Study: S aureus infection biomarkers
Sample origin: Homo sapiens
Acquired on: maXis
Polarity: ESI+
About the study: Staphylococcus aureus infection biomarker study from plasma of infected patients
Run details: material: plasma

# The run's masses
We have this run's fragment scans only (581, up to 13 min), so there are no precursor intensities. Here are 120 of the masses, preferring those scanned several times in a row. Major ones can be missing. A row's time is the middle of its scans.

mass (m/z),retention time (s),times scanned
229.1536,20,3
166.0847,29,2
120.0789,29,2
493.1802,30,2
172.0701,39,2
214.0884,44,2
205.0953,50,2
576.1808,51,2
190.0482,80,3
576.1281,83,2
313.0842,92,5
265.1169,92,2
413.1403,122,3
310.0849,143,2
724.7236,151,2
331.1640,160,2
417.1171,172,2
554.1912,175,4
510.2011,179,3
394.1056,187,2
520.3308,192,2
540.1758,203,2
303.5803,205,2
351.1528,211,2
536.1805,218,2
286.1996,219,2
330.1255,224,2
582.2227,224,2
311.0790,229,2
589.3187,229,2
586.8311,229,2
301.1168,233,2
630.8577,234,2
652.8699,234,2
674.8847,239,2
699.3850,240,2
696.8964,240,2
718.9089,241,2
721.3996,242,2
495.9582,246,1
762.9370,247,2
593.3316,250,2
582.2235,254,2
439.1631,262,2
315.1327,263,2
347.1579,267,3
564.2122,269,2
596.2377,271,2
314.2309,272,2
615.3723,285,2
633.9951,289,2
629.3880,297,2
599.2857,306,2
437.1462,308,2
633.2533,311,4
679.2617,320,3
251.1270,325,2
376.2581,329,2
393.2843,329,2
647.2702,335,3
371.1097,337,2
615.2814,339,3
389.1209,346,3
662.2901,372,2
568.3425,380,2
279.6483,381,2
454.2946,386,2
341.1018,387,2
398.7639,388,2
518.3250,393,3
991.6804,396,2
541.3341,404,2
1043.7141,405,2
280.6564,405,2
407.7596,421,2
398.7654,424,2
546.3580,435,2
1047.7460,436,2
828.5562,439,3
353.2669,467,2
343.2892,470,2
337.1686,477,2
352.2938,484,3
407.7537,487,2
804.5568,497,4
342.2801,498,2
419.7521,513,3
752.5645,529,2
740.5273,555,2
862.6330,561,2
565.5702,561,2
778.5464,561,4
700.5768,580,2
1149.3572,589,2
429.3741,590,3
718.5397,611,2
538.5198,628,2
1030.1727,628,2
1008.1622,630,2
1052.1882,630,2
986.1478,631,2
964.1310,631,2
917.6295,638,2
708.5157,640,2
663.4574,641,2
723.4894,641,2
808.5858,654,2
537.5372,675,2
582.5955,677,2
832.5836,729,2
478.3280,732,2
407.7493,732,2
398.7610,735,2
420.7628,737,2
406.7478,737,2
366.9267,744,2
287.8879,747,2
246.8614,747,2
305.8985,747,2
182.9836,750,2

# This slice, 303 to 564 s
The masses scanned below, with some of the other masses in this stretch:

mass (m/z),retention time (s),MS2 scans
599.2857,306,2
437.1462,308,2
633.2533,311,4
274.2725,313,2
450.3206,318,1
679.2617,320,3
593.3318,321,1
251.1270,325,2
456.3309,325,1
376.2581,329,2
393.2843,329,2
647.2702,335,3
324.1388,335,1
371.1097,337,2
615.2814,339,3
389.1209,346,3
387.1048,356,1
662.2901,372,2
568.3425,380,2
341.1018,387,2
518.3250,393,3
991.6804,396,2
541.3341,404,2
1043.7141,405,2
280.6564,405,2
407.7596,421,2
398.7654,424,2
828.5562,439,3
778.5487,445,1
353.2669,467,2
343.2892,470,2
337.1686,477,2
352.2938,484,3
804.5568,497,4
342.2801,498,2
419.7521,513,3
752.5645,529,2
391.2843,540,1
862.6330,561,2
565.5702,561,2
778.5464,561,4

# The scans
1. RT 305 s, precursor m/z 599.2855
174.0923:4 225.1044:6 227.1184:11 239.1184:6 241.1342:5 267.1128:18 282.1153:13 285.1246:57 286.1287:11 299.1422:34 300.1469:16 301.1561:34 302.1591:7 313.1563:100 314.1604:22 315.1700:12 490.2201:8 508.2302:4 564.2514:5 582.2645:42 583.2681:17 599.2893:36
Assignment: [M+H]+ of C34H38N4O6; a weak lead is C=CC1=C(C)C(=Cc2[nH]c(Cc3[nH]c(C=C4NC(=O)C(C)=C4C=C)c(C)c3CCC(=O)O)c(CCC(=O)OC)c2C)NC1=O or something close to it. (p = 0.51).
Fragment ions: 174.0923 C11H12NO+; 225.1044 C7H17N2O6+; 227.1184 C14H15N2O+; 239.1184 C15H15N2O+; 241.1342 C15H17N2O+; 299.1422 C22H19O+; 490.2201 C29H32NO6+; 564.2514 C34H34N3O5+ loss of H2O + NH3; 599.2893 precursor
Possible structures for C34H38N4O6 [M+H]+ (probability): C=CC1=C(C)C(=Cc2[nH]c(Cc3[nH]c(C=C4NC(=O)C(C)=C4C=C)c(C)c3CCC(=O)O)c(CCC(=O)OC)c2C)NC1=O, p=10%; C=CC1=C(C)C(=O)NC1=Cc1[nH]c(Cc2[nH]c(C=C3NC(=O)C(C)=C3C=C)c(C)c2CCC(=O)OC)c(CCC(=O)O)c1C, p=4%; other, p=86%

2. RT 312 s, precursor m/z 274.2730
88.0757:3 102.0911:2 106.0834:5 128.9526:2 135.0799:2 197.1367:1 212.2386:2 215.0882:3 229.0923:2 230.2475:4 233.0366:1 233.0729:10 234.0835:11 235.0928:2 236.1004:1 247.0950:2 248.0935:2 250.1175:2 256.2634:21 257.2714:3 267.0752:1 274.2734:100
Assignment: Best ion formula, uncertain: C16H36NO2+.

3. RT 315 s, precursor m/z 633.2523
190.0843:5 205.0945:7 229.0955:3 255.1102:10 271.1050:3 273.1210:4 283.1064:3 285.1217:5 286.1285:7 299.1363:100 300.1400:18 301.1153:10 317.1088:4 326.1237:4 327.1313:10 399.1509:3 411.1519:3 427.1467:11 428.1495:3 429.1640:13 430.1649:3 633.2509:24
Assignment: Best ion formula, uncertain: C33H37N4O9+. (p = 0.66).
Fragment ions: 190.0843 C11H12NO2+; 205.0945 C11H13N2O2+; 273.1210 C15H17N2O3+; 285.1217 C16H17N2O3+; 286.1285 C13H20NO6+; 633.2509 precursor

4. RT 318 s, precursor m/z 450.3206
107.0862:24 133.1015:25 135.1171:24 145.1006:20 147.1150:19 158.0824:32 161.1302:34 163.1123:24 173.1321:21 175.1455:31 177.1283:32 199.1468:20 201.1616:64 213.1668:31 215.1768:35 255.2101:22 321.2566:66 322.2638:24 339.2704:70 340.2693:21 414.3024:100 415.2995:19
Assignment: Likely Glycoursodeoxycholic acid, CC(CCC(=O)NCC(=O)O)C1CCC2C3C(O)CC4CC(O)CCC4(C)C3CCC12C (C26H43NO5, [M+H]+). (p = 0.82).
Fragment ions: 107.0862 C8H11+; 133.1015 C10H13+; 135.1171 C10H15+; 145.1006 C11H13+; 147.1150 C11H15+; 161.1302 C12H17+; 163.1123 C11H15O+; 173.1321 C13H17+; 175.1455 C13H19+; 177.1283 C12H17O+; 199.1468 C15H19+; 201.1616 C15H21+; 215.1768 C16H23+; 255.2101 C19H27+; 321.2566 C24H33+; 414.3024 C26H40NO3+ loss of 2 H2O
Possible structures for C26H43NO5 [M+H]+ (probability): Glycoursodeoxycholic acid, CC(CCC(=O)NCC(=O)O)C1CCC2C3C(O)CC4CC(O)CCC4(C)C3CCC12C, p=82%; glycodeoxycholic acid, CC(CCC(=O)NCC(=O)O)C1CCC2C3CCC4CC(O)CCC4(C)C3CC(O)C12C, p=3%; other, p=15%

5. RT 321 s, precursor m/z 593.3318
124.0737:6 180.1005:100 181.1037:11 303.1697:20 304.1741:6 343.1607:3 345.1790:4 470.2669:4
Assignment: Tentatively Urobilinogen, CCC1=C(C)C(Cc2[nH]c(Cc3[nH]c(CC4NC(=O)C(C)=C4CC)c(C)c3CCC(=O)O)c(CCC(=O)O)c2C)NC1=O (C33H44N4O6, [M+H]+). (p = 0.64). Class: Tetrapyrroles and derivatives.
Fragment ions: 180.1005 C10H14NO2+
Possible structures for C33H44N4O6 [M+H]+ (probability): Urobilinogen, CCC1=C(C)C(Cc2[nH]c(Cc3[nH]c(CC4NC(=O)C(C)=C4CC)c(C)c3CCC(=O)O)c(CCC(=O)O)c2C)NC1=O, p=64%; CCC1=C(C)C(Cc2[nH]c(Cc3[nH]c(CC4NC(=O)C(CC)=C4C)c(C)c3CCC(=O)O)c(CCC(=O)O)c2C)NC1=O, p=6%; other, p=30%

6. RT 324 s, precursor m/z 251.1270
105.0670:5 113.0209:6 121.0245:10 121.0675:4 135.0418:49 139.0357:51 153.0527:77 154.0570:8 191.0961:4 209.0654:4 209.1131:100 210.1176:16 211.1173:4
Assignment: Best ion formula, uncertain: C14H19O4+. This ion alone may not settle the call. Some main peaks are unassigned, so the spectrum may be mixed.

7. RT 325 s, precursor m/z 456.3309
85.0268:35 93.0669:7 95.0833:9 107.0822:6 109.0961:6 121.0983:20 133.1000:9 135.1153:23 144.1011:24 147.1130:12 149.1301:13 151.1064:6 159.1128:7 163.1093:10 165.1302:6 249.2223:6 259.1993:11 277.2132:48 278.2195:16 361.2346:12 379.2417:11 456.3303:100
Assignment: Best ion formula, uncertain: C25H46NO6+. This scan alone may not settle the call. (p = 0.62).
Fragment ions: 85.0268 C4H5O2+; 95.0833 C7H11+; 133.1000 C10H13+; 135.1153 C10H15+; 144.1011 C7H14NO2+; 149.1301 C11H17+; 163.1093 C11H15O+; 249.2223 C17H29O+; 277.2132 C18H29O2+; 361.2346 C22H33O4+; 379.2417 C22H35O5+; 456.3303 precursor

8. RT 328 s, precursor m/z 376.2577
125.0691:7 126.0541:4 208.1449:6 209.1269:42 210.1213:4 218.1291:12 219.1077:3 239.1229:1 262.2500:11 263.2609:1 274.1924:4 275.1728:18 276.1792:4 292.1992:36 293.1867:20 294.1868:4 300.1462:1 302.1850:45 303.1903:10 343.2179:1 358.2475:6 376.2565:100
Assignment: Tentatively CC(C)(C)C(=O)Nc1cc(NC(=O)C(C)(C)C)cc(NC(=O)C(C)(C)C)c1 (C21H33N3O3, [M+H]+). (p = 0.69). Class: Benzene and substituted derivatives.
Fragment ions: 125.0691 C6H9N2O+; 126.0541 C6H8NO2+; 209.1269 C11H17N2O2+; 210.1213 C10H16N3O2+; 274.1924 C16H24N3O+; 275.1728 C16H23N2O2+; 292.1992 C16H26N3O2+ loss of C5H8O; 294.1868 C20H24NO+; 302.1850 C17H24N3O2+ loss of C4H10O; 358.2475 C21H32N3O2+ loss of H2O; 376.2565 precursor
Possible structures for C21H33N3O3 [M+H]+ (probability): CC(C)(C)C(=O)Nc1cc(NC(=O)C(C)(C)C)cc(NC(=O)C(C)(C)C)c1, p=69%; other, p=31%

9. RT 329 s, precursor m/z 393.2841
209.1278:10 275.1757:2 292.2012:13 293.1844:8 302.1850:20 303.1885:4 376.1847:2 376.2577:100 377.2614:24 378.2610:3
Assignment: Comes out with scan 8, and together they fit one molecule, C21H33N3O3, as [M+H]+ there and [M+NH4]+ here. Tentatively CC(C)(C)C(=O)Nc1cc(NC(=O)C(C)(C)C)cc(NC(=O)C(C)(C)C)c1 (C21H33N3O3, [M+NH4]+). (p = 0.67).
Fragment ions: 209.1278 C11H17N2O2+; 292.2012 C16H26N3O2+; 293.1844 C16H25N2O3+; 376.2577 C21H34N3O3+ loss of NH3
Possible structures for C21H33N3O3 [M+NH4]+ (probability): CC(C)(C)C(=O)Nc1cc(NC(=O)C(C)(C)C)cc(NC(=O)C(C)(C)C)c1, p=67%; N-[3,5-bis(2-methylbutanoylamino)phenyl]-2-methylbutanamide, CCC(C)C(=O)Nc1cc(NC(=O)C(C)CC)cc(NC(=O)C(C)CC)c1, p=5%; other, p=28%

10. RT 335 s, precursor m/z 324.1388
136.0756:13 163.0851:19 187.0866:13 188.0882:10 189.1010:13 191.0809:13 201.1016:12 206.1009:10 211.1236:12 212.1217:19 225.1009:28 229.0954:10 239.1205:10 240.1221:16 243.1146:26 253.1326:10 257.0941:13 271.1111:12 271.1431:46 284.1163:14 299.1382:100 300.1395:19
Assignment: Probably not a sample metabolite as such: calcium adduct ion, CaC16H27NOCl+. (p = 0.65)

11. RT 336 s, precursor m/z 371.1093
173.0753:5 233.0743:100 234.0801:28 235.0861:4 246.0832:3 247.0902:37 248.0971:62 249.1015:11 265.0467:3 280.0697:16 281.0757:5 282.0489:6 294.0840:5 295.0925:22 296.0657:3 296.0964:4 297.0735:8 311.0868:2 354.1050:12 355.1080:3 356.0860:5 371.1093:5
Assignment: Probably not a sample metabolite as such: iron adduct ion, FeC16H27O6+. (p = 0.81)

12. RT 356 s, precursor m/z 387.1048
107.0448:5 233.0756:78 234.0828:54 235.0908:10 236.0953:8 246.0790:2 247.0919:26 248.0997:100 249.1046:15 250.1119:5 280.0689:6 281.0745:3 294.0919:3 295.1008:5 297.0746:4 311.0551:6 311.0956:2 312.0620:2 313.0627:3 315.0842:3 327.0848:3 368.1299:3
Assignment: C21H20FO4S+; most likely C21H19FO4S as [M+H]+. No structure assigned. (p = 0.76).
Fragment ions: 235.0908 C17H12F+; 311.0551 C18H12FO2S+ loss of C3H8O2
Possible structures for C21H19FO4S [M+H]+ (probability): COC(=O)CC1=C(C)C(=Cc2ccc(S(C)(=O)=O)cc2)c2ccc(F)cc21, p=44%; CC1=C(CC(=O)O)c2cc(F)cc(C=Cc3ccc(S(C)(=O)=O)cc3)c2C1, p=6%; COC(=O)CC1=C(C)C(=Cc2ccc(S(C)(=O)=O)cc2)c2cc(F)ccc21, p=5%; other, p=45%

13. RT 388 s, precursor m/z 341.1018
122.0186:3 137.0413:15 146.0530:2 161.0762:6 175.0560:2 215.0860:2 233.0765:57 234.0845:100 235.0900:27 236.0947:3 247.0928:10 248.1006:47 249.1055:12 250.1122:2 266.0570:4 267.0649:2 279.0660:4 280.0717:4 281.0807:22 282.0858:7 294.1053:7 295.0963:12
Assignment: Tentatively sulindac sulfide, CSc1ccc(C=C2C(C)=C(CC(=O)O)c3cc(F)ccc32)cc1 (C20H17FO2S, [M+H]+). (p = 0.56).
Fragment ions: 161.0762 C11H10F+; 281.0807 C18H14FS+ loss of C2H4O2; 295.0963 C19H16FS+ loss of CH2O2
Possible structures for C20H17FO2S [M+H]+ (probability): sulindac sulfide, CSc1ccc(C=C2C(C)=C(CC(=O)O)c3cc(F)ccc32)cc1, p=56%; other, p=44%

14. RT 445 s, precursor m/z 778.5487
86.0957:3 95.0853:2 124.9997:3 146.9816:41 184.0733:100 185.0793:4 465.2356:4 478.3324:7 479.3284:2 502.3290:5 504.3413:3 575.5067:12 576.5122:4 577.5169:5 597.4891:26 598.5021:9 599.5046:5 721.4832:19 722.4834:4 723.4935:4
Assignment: C44H77NO8P+; most likely C44H76NO8P as [M+H]+. No structure assigned. (p = 0.87). Class: Glycerophospholipids.
Fragment ions: 146.9816 C4H4O4P+; 577.5169 C37H69O4+; 597.4891 C39H65O4+; 599.5046 C39H67O4+; 721.4832 C41H70O8P+ loss of C3H7N; 723.4935 C41H72O8P+ loss of C3H5N

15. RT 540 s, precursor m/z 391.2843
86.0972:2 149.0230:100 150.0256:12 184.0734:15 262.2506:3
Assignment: [M+H]+ of C24H38O4; a weak lead is Diisooctyl phthalate, CC(C)CCCCCOC(=O)c1ccccc1C(=O)OCCCCCC(C)C or something close to it. (p = 0.66). Class: Benzene and substituted derivatives.
Fragment ions: 149.0230 C8H5O3+
Possible structures for C24H38O4 [M+H]+ (probability): Diisooctyl phthalate, CC(C)CCCCCOC(=O)c1ccccc1C(=O)OCCCCCC(C)C, p=5%; Dioctyl Phthalate, CCCCCCCCOC(=O)c1ccccc1C(=O)OCCCCCCCC, p=5%; other, p=90%

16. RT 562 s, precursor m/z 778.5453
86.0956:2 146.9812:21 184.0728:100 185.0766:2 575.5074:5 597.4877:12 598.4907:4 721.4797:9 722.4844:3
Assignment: C44H77NO8P+; most likely C44H76NO8P as [M+H]+. No structure assigned. (p = 0.90).
Fragment ions: 721.4797 C41H70O8P+ loss of C3H7N

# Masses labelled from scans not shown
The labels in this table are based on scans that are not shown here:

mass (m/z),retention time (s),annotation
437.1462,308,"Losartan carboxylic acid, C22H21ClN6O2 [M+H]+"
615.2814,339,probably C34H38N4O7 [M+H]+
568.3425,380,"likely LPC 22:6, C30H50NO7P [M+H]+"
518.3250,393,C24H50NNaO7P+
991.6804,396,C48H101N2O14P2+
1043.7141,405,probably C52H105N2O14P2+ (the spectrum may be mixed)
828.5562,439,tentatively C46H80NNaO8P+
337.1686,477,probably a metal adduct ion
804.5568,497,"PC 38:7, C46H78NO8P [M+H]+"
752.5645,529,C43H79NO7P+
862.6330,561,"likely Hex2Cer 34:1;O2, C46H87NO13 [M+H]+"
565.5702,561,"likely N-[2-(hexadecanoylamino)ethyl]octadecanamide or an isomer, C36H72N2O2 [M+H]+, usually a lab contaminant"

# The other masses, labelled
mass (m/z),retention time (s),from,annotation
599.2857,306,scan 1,"tentatively C=CC1=C(C)C(=Cc2[nH]c(Cc3[nH]c(C=C4NC(=O)C(C)=C4C=C)c(C)c3CCC(=O)O)c(CCC(=O)OC)c2C)NC1=O or an isomer, C34H38N4O6 [M+H]+"
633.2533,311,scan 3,tentatively C33H37N4O9+
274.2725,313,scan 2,tentatively C16H36NO2+
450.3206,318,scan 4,"likely Glycoursodeoxycholic acid, C26H43NO5 [M+H]+"
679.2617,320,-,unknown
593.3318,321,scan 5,"tentatively Urobilinogen, C33H44N4O6 [M+H]+"
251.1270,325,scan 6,tentatively C14H19O4+ (the spectrum may be mixed)
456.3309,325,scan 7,tentatively C25H46NO6+
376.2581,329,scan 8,"tentatively CC(C)(C)C(=O)Nc1cc(NC(=O)C(C)(C)C)cc(NC(=O)C(C)(C)C)c1, C21H33N3O3 [M+H]+, usually a lab contaminant"
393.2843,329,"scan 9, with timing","probably [M+NH4]+ of the molecule that gives 376.2581 (C21H33N3O3), usually a lab contaminant"
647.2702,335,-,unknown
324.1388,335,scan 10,probably a calcium adduct ion
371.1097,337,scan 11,probably an iron adduct ion
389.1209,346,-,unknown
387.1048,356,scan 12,probably C21H19FO4S [M+H]+
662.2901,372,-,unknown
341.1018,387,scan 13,"tentatively sulindac sulfide, C20H17FO2S [M+H]+"
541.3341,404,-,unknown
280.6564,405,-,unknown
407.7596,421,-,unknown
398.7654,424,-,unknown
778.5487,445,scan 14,probably C44H76NO8P [M+H]+
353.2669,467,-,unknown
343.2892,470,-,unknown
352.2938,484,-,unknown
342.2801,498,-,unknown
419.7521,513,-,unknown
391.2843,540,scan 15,"tentatively Diisooctyl phthalate or an isomer, C24H38O4 [M+H]+, usually a lab contaminant"
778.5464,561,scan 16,probably C44H76NO8P [M+H]+

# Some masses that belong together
- At 329 s, 2 masses probably come from one molecule, tentatively CC(C)(C)C(=O)Nc1cc(NC(=O)C(C)(C)C)cc(NC(=O)C(C)(C)C)c1 (C21H33N3O3), usually a lab contaminant: 376.2581 [M+H]+ and 393.2843 [M+NH4]+.